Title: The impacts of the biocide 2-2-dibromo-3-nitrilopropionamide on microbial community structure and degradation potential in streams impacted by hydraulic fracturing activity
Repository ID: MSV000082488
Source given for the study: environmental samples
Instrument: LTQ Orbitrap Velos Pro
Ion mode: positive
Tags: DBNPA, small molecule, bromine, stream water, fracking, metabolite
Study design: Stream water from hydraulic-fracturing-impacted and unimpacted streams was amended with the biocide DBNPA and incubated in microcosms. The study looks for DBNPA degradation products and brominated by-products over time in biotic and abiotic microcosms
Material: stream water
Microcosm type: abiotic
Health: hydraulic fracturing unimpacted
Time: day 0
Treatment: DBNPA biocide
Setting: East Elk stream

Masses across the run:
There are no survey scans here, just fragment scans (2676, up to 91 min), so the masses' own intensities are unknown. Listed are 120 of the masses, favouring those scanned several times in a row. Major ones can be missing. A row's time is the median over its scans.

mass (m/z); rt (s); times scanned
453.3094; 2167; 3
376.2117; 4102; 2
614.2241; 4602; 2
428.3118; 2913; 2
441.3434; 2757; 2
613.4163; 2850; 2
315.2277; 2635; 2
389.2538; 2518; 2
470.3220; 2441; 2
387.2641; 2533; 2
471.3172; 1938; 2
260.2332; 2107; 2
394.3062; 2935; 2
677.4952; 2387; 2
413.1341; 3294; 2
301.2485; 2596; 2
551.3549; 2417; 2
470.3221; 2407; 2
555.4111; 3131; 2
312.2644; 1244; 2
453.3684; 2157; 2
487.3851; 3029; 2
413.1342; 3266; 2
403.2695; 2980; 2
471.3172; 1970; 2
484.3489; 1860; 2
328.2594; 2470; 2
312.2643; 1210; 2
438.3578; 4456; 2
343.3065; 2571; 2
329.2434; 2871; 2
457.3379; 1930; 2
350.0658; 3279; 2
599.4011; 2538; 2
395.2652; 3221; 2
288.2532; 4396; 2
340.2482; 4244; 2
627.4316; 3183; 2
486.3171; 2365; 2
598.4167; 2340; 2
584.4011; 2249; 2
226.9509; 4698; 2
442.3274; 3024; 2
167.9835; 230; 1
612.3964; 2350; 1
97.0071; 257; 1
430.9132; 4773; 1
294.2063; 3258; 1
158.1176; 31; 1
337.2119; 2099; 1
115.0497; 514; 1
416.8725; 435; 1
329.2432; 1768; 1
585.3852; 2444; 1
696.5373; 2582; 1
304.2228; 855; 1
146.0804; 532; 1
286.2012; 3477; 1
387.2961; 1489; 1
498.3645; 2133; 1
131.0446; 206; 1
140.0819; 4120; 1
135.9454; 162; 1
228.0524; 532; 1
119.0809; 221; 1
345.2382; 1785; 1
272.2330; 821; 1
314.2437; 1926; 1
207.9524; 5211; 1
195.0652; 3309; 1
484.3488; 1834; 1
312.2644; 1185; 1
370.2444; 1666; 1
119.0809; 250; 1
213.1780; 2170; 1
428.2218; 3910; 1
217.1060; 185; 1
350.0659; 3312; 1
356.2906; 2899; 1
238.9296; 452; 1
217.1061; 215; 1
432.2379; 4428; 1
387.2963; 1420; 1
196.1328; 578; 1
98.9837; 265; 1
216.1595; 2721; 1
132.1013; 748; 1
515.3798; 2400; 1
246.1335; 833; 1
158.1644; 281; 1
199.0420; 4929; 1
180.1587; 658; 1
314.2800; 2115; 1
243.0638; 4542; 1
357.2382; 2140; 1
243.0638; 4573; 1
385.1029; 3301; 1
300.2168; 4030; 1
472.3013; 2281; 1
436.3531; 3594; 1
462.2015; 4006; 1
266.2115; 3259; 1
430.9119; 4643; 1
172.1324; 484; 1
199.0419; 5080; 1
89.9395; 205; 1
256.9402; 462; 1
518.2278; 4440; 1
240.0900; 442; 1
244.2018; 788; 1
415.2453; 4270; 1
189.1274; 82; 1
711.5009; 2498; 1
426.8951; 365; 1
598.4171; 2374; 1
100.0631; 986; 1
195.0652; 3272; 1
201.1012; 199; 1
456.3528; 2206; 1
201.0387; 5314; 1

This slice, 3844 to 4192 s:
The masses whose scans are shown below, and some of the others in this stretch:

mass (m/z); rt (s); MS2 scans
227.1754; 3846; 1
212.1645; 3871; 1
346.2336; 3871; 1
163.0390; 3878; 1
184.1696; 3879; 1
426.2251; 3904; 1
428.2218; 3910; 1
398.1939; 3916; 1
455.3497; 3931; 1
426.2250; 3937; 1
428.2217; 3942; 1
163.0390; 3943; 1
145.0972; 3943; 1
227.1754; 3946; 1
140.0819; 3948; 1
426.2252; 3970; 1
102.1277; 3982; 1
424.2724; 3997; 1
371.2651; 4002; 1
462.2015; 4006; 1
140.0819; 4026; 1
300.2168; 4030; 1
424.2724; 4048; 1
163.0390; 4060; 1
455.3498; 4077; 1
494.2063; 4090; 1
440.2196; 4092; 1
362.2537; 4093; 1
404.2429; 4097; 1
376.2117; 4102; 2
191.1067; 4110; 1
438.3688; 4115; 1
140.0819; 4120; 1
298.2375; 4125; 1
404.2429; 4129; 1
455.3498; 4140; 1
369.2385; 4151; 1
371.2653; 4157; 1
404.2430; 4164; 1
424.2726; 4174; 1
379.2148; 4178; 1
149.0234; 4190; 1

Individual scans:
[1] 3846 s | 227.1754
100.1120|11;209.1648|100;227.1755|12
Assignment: C12H23N2O2+; most likely C12H22N2O2 as [M+H]+. No structure assigned.
Peak formulas, by exact mass:
  m/z 100.1120 C6H14N+
  m/z 209.1648 C12H21N2O+ (loss of H2O)
  m/z 227.1755 precursor
Candidates for C12H22N2O2 [M+H]+, with the chance of each:
  1,8-diazacyclotetradecane-2,7-dione, O=C1CCCCC(=O)NCCCCCCN1: 0.23
  none of these: 0.77

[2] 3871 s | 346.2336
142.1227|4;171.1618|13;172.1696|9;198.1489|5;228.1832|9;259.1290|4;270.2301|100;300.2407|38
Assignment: Ranked ion formulas (unconfirmed): C16H32N3O5+, score 0.40.

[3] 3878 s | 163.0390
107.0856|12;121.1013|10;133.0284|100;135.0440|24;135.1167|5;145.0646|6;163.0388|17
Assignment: Best ion formula, uncertain: C9H7O3+. This scan alone may not settle the call.
Peak formulas, by exact mass:
  m/z 133.0284 C8H5O2+ (loss of CH2O)
  m/z 135.0440 C8H7O2+ (loss of CO)
  m/z 163.0388 precursor

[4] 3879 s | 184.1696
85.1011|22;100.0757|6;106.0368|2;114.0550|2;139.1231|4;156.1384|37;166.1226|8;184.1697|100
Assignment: C11H22NO+; most likely C11H21NO as [M+H]+. No structure assigned.
Peak formulas, by exact mass:
  m/z 85.1011 C6H13+ (loss of C5H9NO)
  m/z 100.0757 C5H10NO+ (loss of C6H12)
  m/z 156.1384 C9H18NO+ (loss of C2H4)
  m/z 184.1697 precursor

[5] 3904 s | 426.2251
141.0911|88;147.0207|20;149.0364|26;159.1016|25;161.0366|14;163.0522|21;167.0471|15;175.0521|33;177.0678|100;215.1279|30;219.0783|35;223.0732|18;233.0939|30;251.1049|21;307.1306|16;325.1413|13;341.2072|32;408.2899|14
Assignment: Ranked ion formulas (unconfirmed): C18H37NO8P+, score 0.09.

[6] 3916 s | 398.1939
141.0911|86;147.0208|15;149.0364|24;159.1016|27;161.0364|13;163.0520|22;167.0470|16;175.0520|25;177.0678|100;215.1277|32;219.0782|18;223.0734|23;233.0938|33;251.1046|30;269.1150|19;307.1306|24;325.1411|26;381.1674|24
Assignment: Precursor loses NH3 to 381.1674, C3H9NO2 to 307.1306. Ranked ion formulas (unconfirmed): C21H29NNaO5+, score 0.32.

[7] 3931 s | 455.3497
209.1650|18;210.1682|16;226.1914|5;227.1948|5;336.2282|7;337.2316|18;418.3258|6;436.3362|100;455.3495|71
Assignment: Best ion formula, uncertain: C24H45N4O4+. What was isolated is the M+2 isotope of that ion.

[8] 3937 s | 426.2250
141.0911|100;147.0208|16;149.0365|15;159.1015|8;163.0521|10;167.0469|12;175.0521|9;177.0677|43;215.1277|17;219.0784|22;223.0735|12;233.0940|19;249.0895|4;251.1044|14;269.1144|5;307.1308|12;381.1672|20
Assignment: Precursor loses C2H7N to 381.1672. Ranked ion formulas (unconfirmed): C18H37NO8P+, score 0.12.

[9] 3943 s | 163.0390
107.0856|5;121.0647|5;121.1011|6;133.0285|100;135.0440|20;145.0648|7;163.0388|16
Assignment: Ion formula C9H7O3+; adduct and structure open. This scan alone may not settle the call.
Peak formulas, by exact mass:
  m/z 133.0285 C8H5O2+ (loss of CH2O)
  m/z 135.0440 C8H7O2+ (loss of CO)
  m/z 163.0388 precursor

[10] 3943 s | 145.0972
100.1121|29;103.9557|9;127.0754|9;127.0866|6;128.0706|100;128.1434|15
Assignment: Tentatively Adipamide, NC(=O)CCCCC(N)=O (C6H12N2O2, [M+H]+).
Peak formulas, by exact mass:
  m/z 127.0866 C6H11N2O+ (loss of H2O)
  m/z 128.0706 C6H10NO2+ (loss of NH3)
Candidates for C6H12N2O2 [M+H]+, with the chance of each:
  Adipamide, NC(=O)CCCCC(N)=O: 0.63
  none of these: 0.37

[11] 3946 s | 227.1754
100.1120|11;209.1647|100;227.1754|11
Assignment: C12H23N2O2+; most likely C12H22N2O2 as [M+H]+. No structure assigned.
Peak formulas, by exact mass:
  m/z 100.1120 C6H14N+
  m/z 209.1647 C12H21N2O+ (loss of H2O)
  m/z 227.1754 precursor
Candidates for C12H22N2O2 [M+H]+, with the chance of each:
  1,8-diazacyclotetradecane-2,7-dione, O=C1CCCCC(=O)NCCCCCCN1: 0.23
  none of these: 0.77

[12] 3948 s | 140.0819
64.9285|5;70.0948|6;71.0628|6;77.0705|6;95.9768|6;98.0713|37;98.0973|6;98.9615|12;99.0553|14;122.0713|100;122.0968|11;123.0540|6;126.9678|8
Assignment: Precursor loses H2O to 122.0713, C2H2O to 98.0713. Ranked ion formulas (unconfirmed): C6H10N3O+, score 0.88. Top candidate: [M+H]+ of C6H9N3O. Under C6H10N3O+: assigned ions: 122.0713 C6H8N3+, 99.0553 C4H7N2O+, 98.0713 C4H8N3+.

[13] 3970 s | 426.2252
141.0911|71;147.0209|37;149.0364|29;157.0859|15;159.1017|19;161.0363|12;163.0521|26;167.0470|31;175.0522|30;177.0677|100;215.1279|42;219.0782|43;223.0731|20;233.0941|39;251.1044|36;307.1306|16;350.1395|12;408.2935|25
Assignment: Ranked ion formulas (unconfirmed): C18H37NO8P+, score 0.12.

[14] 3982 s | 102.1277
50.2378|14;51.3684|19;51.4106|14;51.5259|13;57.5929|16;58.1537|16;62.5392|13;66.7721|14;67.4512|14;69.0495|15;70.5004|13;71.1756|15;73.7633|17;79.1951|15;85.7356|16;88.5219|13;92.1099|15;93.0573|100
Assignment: Ion formula C6H16N+; adduct and structure open.

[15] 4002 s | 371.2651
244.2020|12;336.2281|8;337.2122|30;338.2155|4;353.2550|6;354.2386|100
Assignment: [M+H]+ of C18H34N4O4; a weak lead is N'-[6-[(6-amino-6-oxohexanoyl)amino]hexyl]hexanediamide, NC(=O)CCCCC(=O)NCCCCCCNC(=O)CCCCC(N)=O or something close to it.
Peak formulas, by exact mass:
  m/z 244.2020 C12H26N3O2+
  m/z 336.2281 C18H30N3O3+ (loss of H2O + NH3)
  m/z 353.2550 C18H33N4O3+ (loss of H2O)
  m/z 354.2386 C18H32N3O4+ (loss of NH3)
Candidates for C18H34N4O4 [M+H]+, with the chance of each:
  N'-[6-[(6-amino-6-oxohexanoyl)amino]hexyl]hexanediamide, NC(=O)CCCCC(=O)NCCCCCCNC(=O)CCCCC(N)=O: 0.23
  none of these: 0.77

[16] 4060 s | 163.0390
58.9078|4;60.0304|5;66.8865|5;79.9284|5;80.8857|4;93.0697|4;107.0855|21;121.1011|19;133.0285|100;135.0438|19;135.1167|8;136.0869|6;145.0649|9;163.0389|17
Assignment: Best ion formula, uncertain: C9H7O3+. The call may need more than this one scan.
Peak formulas, by exact mass:
  m/z 133.0285 C8H5O2+ (loss of CH2O)
  m/z 135.0438 C8H7O2+ (loss of CO)
  m/z 163.0389 precursor

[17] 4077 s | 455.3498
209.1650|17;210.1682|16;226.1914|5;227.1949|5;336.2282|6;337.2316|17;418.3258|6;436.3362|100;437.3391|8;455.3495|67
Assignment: Best ion formula, uncertain: C24H45N4O4+. What was isolated is the M+2 isotope of that ion.

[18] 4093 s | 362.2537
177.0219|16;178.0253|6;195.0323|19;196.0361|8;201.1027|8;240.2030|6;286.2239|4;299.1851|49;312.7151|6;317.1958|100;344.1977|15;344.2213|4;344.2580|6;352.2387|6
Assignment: Precursor loses C2H7N to 317.1958. Ranked ion formulas (unconfirmed): C18H36NO6+, score 0.55. Under C18H36NO6+: peaks explained: 317.1958 C16H29O6+, 299.1851 C16H27O5+.

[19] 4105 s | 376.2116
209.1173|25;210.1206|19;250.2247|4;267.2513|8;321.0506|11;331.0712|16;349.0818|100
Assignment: Ion formula C21H30NO5+; adduct and structure open. This scan alone may not settle the call. Much of the strong signal is not assigned to this ion.

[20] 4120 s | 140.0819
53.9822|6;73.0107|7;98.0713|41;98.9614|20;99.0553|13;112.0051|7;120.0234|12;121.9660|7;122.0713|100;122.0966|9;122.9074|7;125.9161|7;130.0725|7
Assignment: Best ion formula, uncertain: C6H10N3O+. The call may need more than this one scan.
Peak formulas, by exact mass:
  m/z 98.0713 C4H8N3+ (loss of C2H2O)
  m/z 99.0553 C4H7N2O+ (loss of C2H3N)
  m/z 122.0713 C6H8N3+ (loss of H2O)

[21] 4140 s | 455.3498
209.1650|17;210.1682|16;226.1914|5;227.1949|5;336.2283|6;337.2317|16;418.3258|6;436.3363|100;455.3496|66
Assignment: Best ion formula, uncertain: C24H45N4O4+. What was isolated is the M+2 isotope of that ion.

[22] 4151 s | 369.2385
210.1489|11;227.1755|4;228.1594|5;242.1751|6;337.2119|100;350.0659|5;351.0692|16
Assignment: Best ion formula, uncertain: C19H33N2O5+.
Peak formulas, by exact mass:
  m/z 210.1489 C12H20NO2+
  m/z 227.1755 C12H23N2O2+
  m/z 228.1594 C12H22NO3+
  m/z 242.1751 C13H24NO3+
  m/z 337.2119 C18H29N2O4+ (loss of CH4O)

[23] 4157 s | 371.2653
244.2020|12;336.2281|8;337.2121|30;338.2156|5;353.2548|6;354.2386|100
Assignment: [M+H]+ of C18H34N4O4; a weak lead is N'-[6-[(6-amino-6-oxohexanoyl)amino]hexyl]hexanediamide, NC(=O)CCCCC(=O)NCCCCCCNC(=O)CCCCC(N)=O or something close to it.
Peak formulas, by exact mass:
  m/z 244.2020 C12H26N3O2+
  m/z 336.2281 C18H30N3O3+ (loss of H2O + NH3)
  m/z 353.2548 C18H33N4O3+ (loss of H2O)
  m/z 354.2386 C18H32N3O4+ (loss of NH3)
Candidates for C18H34N4O4 [M+H]+, with the chance of each:
  N'-[6-[(6-amino-6-oxohexanoyl)amino]hexyl]hexanediamide, NC(=O)CCCCC(=O)NCCCCCCNC(=O)CCCCC(N)=O: 0.23
  none of these: 0.77

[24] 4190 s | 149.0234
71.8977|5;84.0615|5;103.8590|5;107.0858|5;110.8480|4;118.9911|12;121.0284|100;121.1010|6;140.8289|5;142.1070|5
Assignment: Best ion formula, uncertain: C8H5O3+.
Peak formulas, by exact mass:
  m/z 121.0284 C7H5O2+ (loss of CO)

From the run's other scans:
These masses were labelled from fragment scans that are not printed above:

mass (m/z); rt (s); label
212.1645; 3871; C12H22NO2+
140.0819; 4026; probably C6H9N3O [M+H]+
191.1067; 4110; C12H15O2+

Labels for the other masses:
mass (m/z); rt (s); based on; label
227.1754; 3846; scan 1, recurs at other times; probably C12H22N2O2 [M+H]+ (perhaps background, or a peak's tail)
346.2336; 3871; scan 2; no label
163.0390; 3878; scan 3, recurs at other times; tentatively C9H7O3+ (perhaps background, or a peak's tail)
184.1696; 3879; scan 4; probably C11H21NO [M+H]+
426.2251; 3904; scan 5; no label
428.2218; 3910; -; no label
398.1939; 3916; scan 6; no label
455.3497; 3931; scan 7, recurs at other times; perhaps an isotope peak of C24H45N4O4+ (perhaps background, or a peak's tail)
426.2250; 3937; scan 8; no label
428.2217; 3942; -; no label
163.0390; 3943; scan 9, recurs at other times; probably C9H7O3+ (perhaps background, or a peak's tail)
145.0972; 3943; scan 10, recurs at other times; tentatively Adipamide, C6H12N2O2 [M+H]+ (perhaps background, or a peak's tail)
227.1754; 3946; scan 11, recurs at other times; probably C12H22N2O2 [M+H]+ (perhaps background, or a peak's tail)
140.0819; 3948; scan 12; no label
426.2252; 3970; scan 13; no label
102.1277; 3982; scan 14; probably C6H16N+
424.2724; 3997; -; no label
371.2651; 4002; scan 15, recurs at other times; tentatively N'-[6-[(6-amino-6-oxohexanoyl)amino]hexyl]hexanediamide or an isomer, C18H34N4O4 [M+H]+, usually a lab contaminant (perhaps background, or a peak's tail)
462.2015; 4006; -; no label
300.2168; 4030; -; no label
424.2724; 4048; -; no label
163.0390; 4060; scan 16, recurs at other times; tentatively C9H7O3+ (perhaps background, or a peak's tail)
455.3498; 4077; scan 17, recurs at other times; perhaps an isotope peak of C24H45N4O4+ (perhaps background, or a peak's tail)
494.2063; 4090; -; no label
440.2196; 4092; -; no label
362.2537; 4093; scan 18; no label
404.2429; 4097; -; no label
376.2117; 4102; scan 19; probably C21H30NO5+ (the spectrum may be mixed)
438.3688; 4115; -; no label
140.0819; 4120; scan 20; tentatively C6H10N3O+
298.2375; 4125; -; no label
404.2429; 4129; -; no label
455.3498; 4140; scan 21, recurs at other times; perhaps an isotope peak of C24H45N4O4+ (perhaps background, or a peak's tail)
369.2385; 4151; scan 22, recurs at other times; tentatively C19H33N2O5+ (perhaps background, or a peak's tail)
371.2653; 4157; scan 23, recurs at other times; tentatively N'-[6-[(6-amino-6-oxohexanoyl)amino]hexyl]hexanediamide or an isomer, C18H34N4O4 [M+H]+, usually a lab contaminant (perhaps background, or a peak's tail)
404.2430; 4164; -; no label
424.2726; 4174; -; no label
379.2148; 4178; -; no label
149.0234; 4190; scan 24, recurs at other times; tentatively C8H5O3+ (perhaps background, or a peak's tail)